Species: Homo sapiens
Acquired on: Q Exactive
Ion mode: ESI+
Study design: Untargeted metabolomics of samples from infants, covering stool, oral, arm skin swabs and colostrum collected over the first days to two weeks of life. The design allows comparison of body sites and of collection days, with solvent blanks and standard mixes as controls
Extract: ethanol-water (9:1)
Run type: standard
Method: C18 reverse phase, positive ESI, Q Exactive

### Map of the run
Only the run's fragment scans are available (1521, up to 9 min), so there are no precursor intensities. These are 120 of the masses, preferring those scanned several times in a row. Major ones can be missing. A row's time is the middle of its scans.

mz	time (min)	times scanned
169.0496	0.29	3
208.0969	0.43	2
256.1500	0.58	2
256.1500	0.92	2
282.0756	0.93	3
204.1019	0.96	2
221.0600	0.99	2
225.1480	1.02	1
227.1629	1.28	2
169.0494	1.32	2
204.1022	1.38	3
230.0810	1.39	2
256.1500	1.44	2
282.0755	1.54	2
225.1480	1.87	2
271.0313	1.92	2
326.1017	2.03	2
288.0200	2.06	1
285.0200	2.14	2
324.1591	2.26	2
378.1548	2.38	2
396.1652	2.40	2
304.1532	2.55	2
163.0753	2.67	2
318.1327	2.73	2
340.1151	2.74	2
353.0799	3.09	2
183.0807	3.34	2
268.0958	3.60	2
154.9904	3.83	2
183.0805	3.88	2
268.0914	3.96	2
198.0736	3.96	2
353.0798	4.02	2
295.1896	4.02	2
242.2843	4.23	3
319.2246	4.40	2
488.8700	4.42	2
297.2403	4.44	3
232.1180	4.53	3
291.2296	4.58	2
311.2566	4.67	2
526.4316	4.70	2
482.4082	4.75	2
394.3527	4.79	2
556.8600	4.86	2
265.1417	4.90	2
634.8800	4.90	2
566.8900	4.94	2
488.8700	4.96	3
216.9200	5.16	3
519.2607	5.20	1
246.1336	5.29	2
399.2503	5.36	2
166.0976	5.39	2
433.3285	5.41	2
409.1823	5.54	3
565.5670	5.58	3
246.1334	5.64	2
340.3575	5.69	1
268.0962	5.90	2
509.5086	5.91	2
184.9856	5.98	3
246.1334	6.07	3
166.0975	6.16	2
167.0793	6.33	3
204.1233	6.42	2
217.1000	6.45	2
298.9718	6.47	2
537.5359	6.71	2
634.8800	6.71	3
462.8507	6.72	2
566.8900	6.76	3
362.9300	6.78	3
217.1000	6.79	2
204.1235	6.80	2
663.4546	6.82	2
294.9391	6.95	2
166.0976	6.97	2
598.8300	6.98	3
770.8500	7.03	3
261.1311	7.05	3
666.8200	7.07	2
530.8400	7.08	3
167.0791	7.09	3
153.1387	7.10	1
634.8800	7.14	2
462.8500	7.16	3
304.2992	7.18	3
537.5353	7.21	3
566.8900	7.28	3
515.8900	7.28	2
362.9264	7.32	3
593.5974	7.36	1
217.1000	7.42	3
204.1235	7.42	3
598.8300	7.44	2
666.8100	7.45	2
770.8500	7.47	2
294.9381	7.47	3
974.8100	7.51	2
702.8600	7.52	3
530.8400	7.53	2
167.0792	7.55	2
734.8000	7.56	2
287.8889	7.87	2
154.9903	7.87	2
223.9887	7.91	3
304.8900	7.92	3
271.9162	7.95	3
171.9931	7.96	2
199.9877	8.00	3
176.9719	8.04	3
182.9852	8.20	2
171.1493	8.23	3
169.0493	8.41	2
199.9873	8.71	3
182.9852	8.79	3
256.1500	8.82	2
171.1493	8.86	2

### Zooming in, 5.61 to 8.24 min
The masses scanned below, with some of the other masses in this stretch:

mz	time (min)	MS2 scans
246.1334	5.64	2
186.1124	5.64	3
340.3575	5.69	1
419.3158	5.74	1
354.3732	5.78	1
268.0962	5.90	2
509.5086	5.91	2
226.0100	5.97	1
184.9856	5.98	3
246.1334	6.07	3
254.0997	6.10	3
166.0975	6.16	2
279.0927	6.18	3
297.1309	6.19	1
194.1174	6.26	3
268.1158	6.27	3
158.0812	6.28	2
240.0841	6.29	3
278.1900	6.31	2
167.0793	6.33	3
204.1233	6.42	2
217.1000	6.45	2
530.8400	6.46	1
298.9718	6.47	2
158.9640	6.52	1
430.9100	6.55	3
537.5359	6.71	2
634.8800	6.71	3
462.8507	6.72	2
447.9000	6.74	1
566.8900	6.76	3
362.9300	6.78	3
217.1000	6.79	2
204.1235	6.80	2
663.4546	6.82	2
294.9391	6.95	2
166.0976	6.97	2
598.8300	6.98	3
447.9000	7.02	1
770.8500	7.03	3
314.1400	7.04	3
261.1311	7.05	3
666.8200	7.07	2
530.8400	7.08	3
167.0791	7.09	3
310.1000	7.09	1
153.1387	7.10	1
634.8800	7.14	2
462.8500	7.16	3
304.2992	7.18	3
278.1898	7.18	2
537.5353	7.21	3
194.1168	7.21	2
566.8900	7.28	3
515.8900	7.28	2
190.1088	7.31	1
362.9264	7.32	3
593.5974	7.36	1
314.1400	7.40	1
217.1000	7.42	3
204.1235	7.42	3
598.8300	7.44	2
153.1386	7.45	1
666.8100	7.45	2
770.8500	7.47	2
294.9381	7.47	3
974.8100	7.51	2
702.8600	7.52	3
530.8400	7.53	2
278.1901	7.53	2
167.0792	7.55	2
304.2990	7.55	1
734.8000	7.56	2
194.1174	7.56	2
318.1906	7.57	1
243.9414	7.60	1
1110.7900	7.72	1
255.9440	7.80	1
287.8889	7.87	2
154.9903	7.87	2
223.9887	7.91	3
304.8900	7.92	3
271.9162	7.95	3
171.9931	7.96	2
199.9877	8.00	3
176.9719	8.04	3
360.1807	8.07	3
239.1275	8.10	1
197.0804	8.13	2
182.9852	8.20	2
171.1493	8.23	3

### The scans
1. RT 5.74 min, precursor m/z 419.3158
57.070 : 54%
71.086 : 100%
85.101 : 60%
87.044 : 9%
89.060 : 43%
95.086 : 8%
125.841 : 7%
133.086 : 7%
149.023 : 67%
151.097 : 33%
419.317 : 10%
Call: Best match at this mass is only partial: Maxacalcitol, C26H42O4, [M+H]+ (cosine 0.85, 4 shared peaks). Tentative formulas, best first: C26H43O4+ 0.84. Top candidate: [M+H]+ of C26H42O4. If C26H43O4+: assigned ions: 149.023 C8H5O3+, 71.086 C5H11+.

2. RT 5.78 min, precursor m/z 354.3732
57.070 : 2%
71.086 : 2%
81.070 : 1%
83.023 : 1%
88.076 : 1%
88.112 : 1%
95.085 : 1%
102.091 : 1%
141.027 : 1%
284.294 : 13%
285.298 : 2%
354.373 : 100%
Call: Assigned product ions: 284.294 C18H38NO+, 57.070 C4H9+. C23H48NO+; most likely C23H47NO as [M+H]+. No structure assigned. (p = 0.96)

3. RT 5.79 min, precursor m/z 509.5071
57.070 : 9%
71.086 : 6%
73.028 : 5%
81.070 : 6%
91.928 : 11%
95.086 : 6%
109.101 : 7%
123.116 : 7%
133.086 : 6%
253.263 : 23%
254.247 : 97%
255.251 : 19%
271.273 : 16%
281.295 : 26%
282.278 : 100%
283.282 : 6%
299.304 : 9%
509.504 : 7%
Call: Peaks explained: 299.304 C18H39N2O+, 282.278 C18H36NO+, 281.295 C18H37N2+, 271.273 C16H35N2O+, 254.247 C16H32NO+, 253.263 C16H33N2+. [M+H]+ of C32H64N2O2; probably N-[2-(tetradecanoylamino)ethyl]hexadecanamide, CCCCCCCCCCCCCCCC(=O)NCCNC(=O)CCCCCCCCCCCCC or a near isomer. (p = 0.72)

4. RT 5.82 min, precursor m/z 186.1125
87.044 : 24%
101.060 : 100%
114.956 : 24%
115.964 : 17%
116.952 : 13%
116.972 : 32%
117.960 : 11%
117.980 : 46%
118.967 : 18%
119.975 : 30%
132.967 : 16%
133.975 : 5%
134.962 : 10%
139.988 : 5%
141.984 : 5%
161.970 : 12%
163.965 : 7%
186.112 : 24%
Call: Assigned ions: 101.060 C5H9O2+, 87.044 C4H7O2+. Ion formula probably C9H16NO3+. Some main peaks are unassigned, so the spectrum may be mixed.

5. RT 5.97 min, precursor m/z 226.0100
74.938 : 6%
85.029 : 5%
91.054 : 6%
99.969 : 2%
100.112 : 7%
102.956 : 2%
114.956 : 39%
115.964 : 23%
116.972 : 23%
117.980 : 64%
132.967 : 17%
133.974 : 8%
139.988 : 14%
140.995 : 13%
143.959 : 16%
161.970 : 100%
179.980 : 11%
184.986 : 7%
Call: Likely inorganic or metal-containing ion. (p = 0.80)

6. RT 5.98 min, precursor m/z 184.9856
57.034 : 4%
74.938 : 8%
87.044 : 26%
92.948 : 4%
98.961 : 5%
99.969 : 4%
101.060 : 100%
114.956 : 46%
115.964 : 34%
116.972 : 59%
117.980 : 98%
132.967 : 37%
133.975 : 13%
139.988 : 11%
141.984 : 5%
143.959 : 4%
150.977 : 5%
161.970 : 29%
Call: Likely inorganic or metal-containing ion. (p = 0.80)

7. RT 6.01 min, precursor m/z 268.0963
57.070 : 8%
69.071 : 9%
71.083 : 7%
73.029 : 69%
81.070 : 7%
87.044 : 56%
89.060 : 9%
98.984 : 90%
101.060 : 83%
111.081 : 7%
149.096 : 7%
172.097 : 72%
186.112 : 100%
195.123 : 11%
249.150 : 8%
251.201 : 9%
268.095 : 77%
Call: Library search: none. Formula: undetermined. Small ions: 89.060 C4H9O2+, 87.044 C4H7O2+, 73.029 C3H5O2+, 69.071 C5H9+, 57.070 C4H9+.

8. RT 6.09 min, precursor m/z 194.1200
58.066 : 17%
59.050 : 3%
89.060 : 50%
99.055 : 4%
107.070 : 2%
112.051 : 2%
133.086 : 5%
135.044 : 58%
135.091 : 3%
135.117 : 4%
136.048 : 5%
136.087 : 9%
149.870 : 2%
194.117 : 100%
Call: Peaks explained: 135.117 C10H15+, 135.044 C8H7O2+, 59.050 C3H7O+, 58.066 C3H8N+. C11H16NO2+; most likely C11H15NO2 as [M+H]+. No structure assigned. (p = 0.80).
Possible structures for C11H15NO2 [M+H]+ (probability):
Butyl 4-aminobenzoate, CCCCOC(=O)c1ccc(N)cc1: 0.20
pentyl pyridine-4-carboxylate, CCCCCOC(=O)c1ccncc1: 0.04
other: 0.76

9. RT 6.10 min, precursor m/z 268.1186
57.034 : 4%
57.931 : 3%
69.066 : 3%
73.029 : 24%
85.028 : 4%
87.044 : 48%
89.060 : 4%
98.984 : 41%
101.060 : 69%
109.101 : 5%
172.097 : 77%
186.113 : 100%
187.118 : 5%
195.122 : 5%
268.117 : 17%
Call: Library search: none. Tentative formulas, best first: C13H18NO5+ 0.65. If C13H18NO5+: fragments: 186.113 C9H16NO3+, 172.097 C8H14NO3+, 101.060 C5H9O2+, 87.044 C4H7O2+.

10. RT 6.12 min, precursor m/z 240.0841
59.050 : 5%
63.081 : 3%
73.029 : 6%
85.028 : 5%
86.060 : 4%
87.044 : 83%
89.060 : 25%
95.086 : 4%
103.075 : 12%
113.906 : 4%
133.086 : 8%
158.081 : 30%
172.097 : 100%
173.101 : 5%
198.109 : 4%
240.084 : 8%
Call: C9H15NNaO5+; most likely C9H15NO5 as [M+Na]+. No structure assigned. This ion alone may not settle the call. (p = 0.76)

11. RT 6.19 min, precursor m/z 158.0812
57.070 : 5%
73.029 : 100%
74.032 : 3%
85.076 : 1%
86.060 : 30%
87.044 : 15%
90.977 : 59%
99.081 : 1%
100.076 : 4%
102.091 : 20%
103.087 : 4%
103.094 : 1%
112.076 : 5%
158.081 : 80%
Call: Assigned ions: 86.060 C4H8NO+, 73.029 C3H5O2+. Ion formula probably C7H12NO3+. (p = 0.81)

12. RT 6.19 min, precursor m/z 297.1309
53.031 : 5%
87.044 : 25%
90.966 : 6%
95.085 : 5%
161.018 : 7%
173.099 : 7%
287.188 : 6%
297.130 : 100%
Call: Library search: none. Formula: undetermined. Small ions: 95.085 C7H11+, 87.044 C4H7O2+.

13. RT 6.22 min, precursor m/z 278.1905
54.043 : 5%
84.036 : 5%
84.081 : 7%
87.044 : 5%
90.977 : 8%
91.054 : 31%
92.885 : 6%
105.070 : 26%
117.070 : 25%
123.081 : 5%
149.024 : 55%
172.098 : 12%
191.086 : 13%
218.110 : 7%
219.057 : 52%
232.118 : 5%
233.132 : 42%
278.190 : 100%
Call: The ion is C20H24N+. (p = 1.00) Class: Dibenzocycloheptenes.

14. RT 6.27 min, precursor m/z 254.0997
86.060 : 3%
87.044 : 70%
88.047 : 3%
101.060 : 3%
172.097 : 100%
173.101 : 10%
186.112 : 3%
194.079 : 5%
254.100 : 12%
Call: Fragment formulas: 194.079 C8H13NNaO3+, 172.097 C8H14NO3+, 87.044 C4H7O2+. [M+Na]+ of C10H17NO5; best candidate, uncertain: 2-[acetyl(2-acetyloxyethyl)amino]ethyl acetate, CC(=O)OCCN(CCOC(C)=O)C(C)=O. (p = 0.65).
Possible structures for C10H17NO5 [M+Na]+ (probability):
2-[acetyl(2-acetyloxyethyl)amino]ethyl acetate, CC(=O)OCCN(CCOC(C)=O)C(C)=O: 0.65
other: 0.35

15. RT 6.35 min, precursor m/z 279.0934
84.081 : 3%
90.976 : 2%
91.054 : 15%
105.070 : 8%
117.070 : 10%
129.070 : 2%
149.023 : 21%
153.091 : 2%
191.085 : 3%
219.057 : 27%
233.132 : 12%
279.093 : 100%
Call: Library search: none. Formula: undetermined. Small ions: 91.054 C7H7+, 84.081 C5H10N+. Often a marker: 91.054 (benzyl or tropylium); isomers are possible.

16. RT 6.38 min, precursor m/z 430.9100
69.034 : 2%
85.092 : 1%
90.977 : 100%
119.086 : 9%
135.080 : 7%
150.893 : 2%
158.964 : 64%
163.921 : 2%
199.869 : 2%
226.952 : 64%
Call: Likely salt cluster ion. (p = 0.80)

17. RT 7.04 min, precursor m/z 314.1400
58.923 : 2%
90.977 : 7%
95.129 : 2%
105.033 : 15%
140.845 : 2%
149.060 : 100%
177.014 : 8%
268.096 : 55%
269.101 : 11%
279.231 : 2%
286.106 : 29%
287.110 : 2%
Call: Assigned ions: 286.106 C16H16NO4+, 268.096 C16H14NO3+, 149.060 C9H9O2+, 105.033 C7H5O+. The ion is C18H20NO4+. (p = 1.00)

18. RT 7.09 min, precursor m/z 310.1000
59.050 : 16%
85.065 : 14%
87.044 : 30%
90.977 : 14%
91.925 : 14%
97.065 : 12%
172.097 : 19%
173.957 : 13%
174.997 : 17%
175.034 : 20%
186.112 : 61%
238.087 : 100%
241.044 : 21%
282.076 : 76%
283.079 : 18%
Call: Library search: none. Formula: undetermined. Small ions: 87.044 C4H7O2+, 85.065 C5H9O+, 59.050 C3H7O+.

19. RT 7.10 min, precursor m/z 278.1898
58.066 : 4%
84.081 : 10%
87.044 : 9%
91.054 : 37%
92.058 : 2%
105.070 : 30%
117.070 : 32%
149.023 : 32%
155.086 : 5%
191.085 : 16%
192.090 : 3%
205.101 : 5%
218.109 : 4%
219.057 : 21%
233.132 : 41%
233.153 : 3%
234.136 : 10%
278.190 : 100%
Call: The ion is C20H24N+. (p = 1.00)

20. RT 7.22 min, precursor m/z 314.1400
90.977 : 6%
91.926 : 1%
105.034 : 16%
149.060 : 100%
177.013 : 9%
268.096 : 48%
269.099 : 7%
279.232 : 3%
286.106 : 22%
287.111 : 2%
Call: Assigned product ions: 268.096 C16H14NO3+, 149.060 C9H9O2+. The ion is C18H20NO4+. (p = 1.00) Class: Coumarins and derivatives.

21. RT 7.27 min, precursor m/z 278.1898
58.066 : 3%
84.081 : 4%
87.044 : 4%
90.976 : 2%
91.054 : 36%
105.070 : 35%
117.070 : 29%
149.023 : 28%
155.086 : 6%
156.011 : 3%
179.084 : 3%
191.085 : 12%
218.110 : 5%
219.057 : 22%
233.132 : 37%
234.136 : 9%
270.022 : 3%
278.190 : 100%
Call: Assigned product ions: 233.132 C18H17+, 117.070 C9H9+, 105.070 C8H9+, 91.054 C7H7+. The ion is C20H24N+. (p = 1.00)

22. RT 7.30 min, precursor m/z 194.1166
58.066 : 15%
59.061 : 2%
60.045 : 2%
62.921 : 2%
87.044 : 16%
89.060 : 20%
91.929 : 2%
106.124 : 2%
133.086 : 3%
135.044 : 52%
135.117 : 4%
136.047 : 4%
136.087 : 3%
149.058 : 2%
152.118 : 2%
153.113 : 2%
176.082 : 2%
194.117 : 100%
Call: Fragment formulas: 135.117 C10H15+, 135.044 C8H7O2+, 87.044 C4H7O2+, 58.066 C3H8N+. The ion is C11H16NO2+. (p = 1.00).
Possible structures for C11H16NO2 [M]+ (probability):
(4-carboxyphenyl)methyl-trimethylazanium, C[N+](C)(C)Cc1ccc(C(=O)O)cc1: 0.35
other: 0.65

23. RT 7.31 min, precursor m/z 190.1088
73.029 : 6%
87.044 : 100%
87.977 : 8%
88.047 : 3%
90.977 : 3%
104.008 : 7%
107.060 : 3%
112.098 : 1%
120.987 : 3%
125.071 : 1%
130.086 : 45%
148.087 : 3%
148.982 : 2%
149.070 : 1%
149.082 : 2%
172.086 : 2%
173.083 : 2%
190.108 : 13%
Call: Fragment formulas: 130.086 C6H12NO2+, 87.044 C4H7O2+, 73.029 C3H5O2+. The ion is C8H16NO4+. (p = 0.97)

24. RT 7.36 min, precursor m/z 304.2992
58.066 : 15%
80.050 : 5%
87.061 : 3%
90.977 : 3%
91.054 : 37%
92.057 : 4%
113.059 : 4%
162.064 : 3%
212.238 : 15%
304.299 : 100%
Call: Fragment formulas: 91.054 C7H7+, 58.066 C3H8N+. [M]+ of C21H38N: Benzododecinium, CCCCCCCCCCCC[N+](C)(C)Cc1ccccc1, or an isomer much like it. (p = 0.97)

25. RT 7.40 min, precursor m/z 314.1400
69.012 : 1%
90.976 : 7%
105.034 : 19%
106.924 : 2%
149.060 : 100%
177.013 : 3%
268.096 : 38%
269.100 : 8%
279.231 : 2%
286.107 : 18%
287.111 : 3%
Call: Assigned ions: 286.107 C16H16NO4+, 268.096 C16H14NO3+, 149.060 C9H9O2+, 105.034 C7H5O+. The ion is C18H20NO4+. (p = 1.00)

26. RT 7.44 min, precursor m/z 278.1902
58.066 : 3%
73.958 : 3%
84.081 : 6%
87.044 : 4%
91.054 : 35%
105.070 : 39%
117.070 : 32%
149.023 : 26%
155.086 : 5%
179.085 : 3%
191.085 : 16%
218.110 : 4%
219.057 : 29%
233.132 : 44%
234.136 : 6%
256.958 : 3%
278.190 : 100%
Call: Fragment formulas: 233.132 C18H17+, 191.085 C15H11+, 117.070 C9H9+, 105.070 C8H9+, 91.054 C7H7+, 84.081 C5H10N+. The ion is C20H24N+. (p = 1.00)

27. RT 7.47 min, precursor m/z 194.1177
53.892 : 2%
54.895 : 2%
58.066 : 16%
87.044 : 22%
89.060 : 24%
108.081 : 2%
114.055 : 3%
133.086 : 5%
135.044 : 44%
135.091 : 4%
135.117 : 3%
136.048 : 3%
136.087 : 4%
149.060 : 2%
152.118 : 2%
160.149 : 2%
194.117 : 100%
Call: Assigned ions: 135.117 C10H15+, 135.044 C8H7O2+, 87.044 C4H7O2+, 58.066 C3H8N+. The ion is C11H16NO2+. (p = 1.00).
Possible structures for C11H16NO2 [M]+ (probability):
(4-carboxyphenyl)methyl-trimethylazanium, C[N+](C)(C)Cc1ccc(C(=O)O)cc1: 0.35
other: 0.65

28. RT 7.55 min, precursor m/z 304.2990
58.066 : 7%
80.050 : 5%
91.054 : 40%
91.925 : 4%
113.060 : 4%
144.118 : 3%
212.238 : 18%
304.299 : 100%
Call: [M]+ of C21H38N: Benzododecinium, CCCCCCCCCCCC[N+](C)(C)Cc1ccccc1, or an isomer much like it. (p = 0.94).
Possible structures for C21H38N [M]+ (probability):
Benzododecinium, CCCCCCCCCCCC[N+](C)(C)Cc1ccccc1: 0.47
other: 0.53

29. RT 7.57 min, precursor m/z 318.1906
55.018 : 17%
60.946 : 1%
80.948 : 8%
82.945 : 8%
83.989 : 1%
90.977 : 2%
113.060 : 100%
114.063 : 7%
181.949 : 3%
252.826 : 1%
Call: Fragment formulas: 113.060 C6H9O2+, 55.018 C3H3O+. C15H28NO6+; most likely C15H24O6 as [M+NH4]+. No structure assigned. (p = 0.98).
Possible structures for C15H24O6 [M+NH4]+ (probability):
2-[2-(2-prop-2-enoyloxypropoxy)propoxy]propyl prop-2-enoate, C=CC(=O)OCC(C)OCC(C)OCC(C)OC(=O)C=C: 0.40
C=CC(=O)OCC(C)OCC(C)OC(C)COC(=O)C=C: 0.13
C=CC(=O)OC(C)COCC(C)OCC(C)OC(=O)C=C: 0.08
C=CC(=O)OCC(C)OC(C)COCC(C)OC(=O)C=C: 0.03
3-[3-(3-prop-2-enoyloxypropoxy)propoxy]propyl prop-2-enoate, C=CC(=O)OCCCOCCCOCCCOC(=O)C=C: 0.03
other: 0.33

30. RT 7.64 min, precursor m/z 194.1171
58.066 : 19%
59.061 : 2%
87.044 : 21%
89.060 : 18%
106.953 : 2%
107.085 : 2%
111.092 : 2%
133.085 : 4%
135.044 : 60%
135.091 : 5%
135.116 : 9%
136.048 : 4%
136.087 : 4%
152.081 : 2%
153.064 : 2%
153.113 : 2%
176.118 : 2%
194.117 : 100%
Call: Assigned product ions: 135.116 C10H15+, 135.044 C8H7O2+, 87.044 C4H7O2+, 58.066 C3H8N+. The ion is C11H16NO2+. (p = 1.00).
Possible structures for C11H16NO2 [M]+ (probability):
(4-carboxyphenyl)methyl-trimethylazanium, C[N+](C)(C)Cc1ccc(C(=O)O)cc1: 0.35
other: 0.65

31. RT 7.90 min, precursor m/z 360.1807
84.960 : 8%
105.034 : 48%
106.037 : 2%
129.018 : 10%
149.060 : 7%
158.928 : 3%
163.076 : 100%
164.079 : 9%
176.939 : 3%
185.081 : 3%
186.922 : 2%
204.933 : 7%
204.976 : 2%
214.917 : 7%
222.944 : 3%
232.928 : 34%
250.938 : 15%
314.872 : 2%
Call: Fragment formulas: 163.076 C10H11O2+, 149.060 C9H9O2+, 129.018 C5H5O4+, 105.034 C7H5O+. The ion is C20H26NO5+. (p = 0.99)

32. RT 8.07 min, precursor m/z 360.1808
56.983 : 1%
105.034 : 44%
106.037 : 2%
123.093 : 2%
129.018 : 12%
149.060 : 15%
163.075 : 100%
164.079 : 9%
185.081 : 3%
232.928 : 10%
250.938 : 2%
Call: C20H26NO5+; most likely C20H22O5 as [M+NH4]+. No structure assigned. (p = 0.95)

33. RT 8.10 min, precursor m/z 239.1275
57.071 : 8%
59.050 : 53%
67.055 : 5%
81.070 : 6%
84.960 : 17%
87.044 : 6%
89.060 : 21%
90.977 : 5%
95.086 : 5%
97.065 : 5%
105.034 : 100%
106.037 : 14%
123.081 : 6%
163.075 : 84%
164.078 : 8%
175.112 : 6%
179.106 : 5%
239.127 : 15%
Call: Fragment formulas: 163.075 C10H11O2+, 105.034 C7H5O+, 59.050 C3H7O+. C13H19O4+; most likely C13H18O4 as [M+H]+. No structure assigned. (p = 0.95). Class: Benzene and substituted derivatives.
Possible structures for C13H18O4 [M+H]+ (probability):
1-(2-hydroxypropoxy)propan-2-yl benzoate, CC(O)COCC(C)OC(=O)c1ccccc1: 0.10
other: 0.90

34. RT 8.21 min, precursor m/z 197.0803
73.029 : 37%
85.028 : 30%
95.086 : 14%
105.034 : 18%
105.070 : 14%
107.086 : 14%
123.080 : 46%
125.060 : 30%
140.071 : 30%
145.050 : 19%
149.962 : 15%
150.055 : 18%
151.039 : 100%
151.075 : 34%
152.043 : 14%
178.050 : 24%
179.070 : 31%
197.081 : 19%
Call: Fragment formulas: 151.039 C8H7O3+, 123.080 C8H11O+, 73.029 C3H5O2+. Best formula C10H12O4 as [M+H]+; not identified further.

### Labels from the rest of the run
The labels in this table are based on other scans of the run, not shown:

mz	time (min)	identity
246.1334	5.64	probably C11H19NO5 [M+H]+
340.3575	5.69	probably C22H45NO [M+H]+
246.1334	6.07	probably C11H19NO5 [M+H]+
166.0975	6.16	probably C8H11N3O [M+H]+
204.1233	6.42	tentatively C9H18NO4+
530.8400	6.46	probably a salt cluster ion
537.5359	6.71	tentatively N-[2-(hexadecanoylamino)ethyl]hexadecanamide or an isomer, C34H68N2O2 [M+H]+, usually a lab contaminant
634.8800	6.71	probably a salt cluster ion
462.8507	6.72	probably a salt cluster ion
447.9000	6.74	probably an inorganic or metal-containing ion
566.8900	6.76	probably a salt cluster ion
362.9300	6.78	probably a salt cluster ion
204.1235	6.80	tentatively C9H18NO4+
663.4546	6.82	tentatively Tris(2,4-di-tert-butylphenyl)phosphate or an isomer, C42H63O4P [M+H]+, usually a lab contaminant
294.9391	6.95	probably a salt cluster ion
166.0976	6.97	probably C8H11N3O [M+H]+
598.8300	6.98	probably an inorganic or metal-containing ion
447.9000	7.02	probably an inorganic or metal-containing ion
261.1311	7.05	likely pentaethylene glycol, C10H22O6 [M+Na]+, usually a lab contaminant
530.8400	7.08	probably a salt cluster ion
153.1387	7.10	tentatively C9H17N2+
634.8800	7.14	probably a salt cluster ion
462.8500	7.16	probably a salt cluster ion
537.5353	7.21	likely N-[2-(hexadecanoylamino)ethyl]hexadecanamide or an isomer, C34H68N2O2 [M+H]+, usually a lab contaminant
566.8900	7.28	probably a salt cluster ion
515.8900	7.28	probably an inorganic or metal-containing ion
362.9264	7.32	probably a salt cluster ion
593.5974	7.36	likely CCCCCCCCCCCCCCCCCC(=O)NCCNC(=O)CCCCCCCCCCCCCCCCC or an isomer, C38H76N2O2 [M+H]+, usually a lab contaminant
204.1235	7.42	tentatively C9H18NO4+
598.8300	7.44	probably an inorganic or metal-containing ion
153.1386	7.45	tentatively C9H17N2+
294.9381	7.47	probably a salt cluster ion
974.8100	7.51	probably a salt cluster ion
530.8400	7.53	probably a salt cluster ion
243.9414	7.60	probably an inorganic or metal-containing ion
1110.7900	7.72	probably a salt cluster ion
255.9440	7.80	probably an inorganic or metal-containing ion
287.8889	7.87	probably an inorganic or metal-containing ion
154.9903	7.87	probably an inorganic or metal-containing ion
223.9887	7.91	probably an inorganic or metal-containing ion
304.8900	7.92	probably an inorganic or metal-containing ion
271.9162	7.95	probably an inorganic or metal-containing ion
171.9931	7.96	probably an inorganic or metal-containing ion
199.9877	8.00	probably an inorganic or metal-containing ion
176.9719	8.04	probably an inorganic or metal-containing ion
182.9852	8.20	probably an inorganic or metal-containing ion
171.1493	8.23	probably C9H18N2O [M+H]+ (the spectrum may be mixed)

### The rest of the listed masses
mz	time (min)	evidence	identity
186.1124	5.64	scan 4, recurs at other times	tentatively C9H16NO3+ (the spectrum may be mixed) (perhaps background, or a peak's tail)
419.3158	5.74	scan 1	unlabelled
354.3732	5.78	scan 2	probably C23H47NO [M+H]+
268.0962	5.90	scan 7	unlabelled
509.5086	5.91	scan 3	likely N-[2-(tetradecanoylamino)ethyl]hexadecanamide or an isomer, C32H64N2O2 [M+H]+, usually a lab contaminant
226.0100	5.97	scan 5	probably an inorganic or metal-containing ion
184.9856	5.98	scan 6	probably an inorganic or metal-containing ion
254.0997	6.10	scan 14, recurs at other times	tentatively 2-[acetyl(2-acetyloxyethyl)amino]ethyl acetate, C10H17NO5 [M+Na]+, usually a lab contaminant (perhaps background, or a peak's tail)
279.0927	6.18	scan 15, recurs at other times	unlabelled (perhaps background, or a peak's tail)
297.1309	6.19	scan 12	unlabelled
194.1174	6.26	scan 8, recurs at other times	probably C11H15NO2 [M+H]+ (perhaps background, or a peak's tail)
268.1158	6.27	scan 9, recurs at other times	unlabelled (perhaps background, or a peak's tail)
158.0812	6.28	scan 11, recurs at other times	tentatively C7H12NO3+ (perhaps background, or a peak's tail)
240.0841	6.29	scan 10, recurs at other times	probably C9H15NO5 [M+Na]+ (perhaps background, or a peak's tail)
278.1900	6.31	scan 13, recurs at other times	C20H24N+ (perhaps background, or a peak's tail)
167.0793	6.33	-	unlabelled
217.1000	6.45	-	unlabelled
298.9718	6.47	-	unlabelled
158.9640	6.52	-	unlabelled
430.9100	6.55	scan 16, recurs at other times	probably a salt cluster ion (perhaps background, or a peak's tail)
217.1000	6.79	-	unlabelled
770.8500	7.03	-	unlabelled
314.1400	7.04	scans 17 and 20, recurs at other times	C18H20NO4+ (perhaps background, or a peak's tail)
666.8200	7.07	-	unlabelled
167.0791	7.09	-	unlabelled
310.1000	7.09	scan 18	unlabelled
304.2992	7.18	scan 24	Benzododecinium or an isomer, C21H38N [M]+, usually a lab contaminant
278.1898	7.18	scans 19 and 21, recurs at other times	C20H24N+ (perhaps background, or a peak's tail)
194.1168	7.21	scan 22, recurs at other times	C11H16NO2+ (perhaps background, or a peak's tail)
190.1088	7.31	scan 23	C8H16NO4+
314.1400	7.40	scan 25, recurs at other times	C18H20NO4+ (perhaps background, or a peak's tail)
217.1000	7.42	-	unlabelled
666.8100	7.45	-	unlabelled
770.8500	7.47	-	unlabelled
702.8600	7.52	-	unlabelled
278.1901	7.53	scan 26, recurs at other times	C20H24N+ (perhaps background, or a peak's tail)
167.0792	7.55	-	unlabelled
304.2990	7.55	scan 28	Benzododecinium or an isomer, C21H38N [M]+, usually a lab contaminant
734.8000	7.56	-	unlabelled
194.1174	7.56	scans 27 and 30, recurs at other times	C11H16NO2+ (perhaps background, or a peak's tail)
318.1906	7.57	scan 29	probably C15H24O6 [M+NH4]+
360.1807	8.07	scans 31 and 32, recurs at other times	probably C20H22O5 [M+NH4]+ (perhaps background, or a peak's tail)
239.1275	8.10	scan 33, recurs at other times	probably C13H18O4 [M+H]+ (perhaps background, or a peak's tail)
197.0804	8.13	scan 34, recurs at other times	probably C10H12O4 [M+H]+ (perhaps background, or a peak's tail)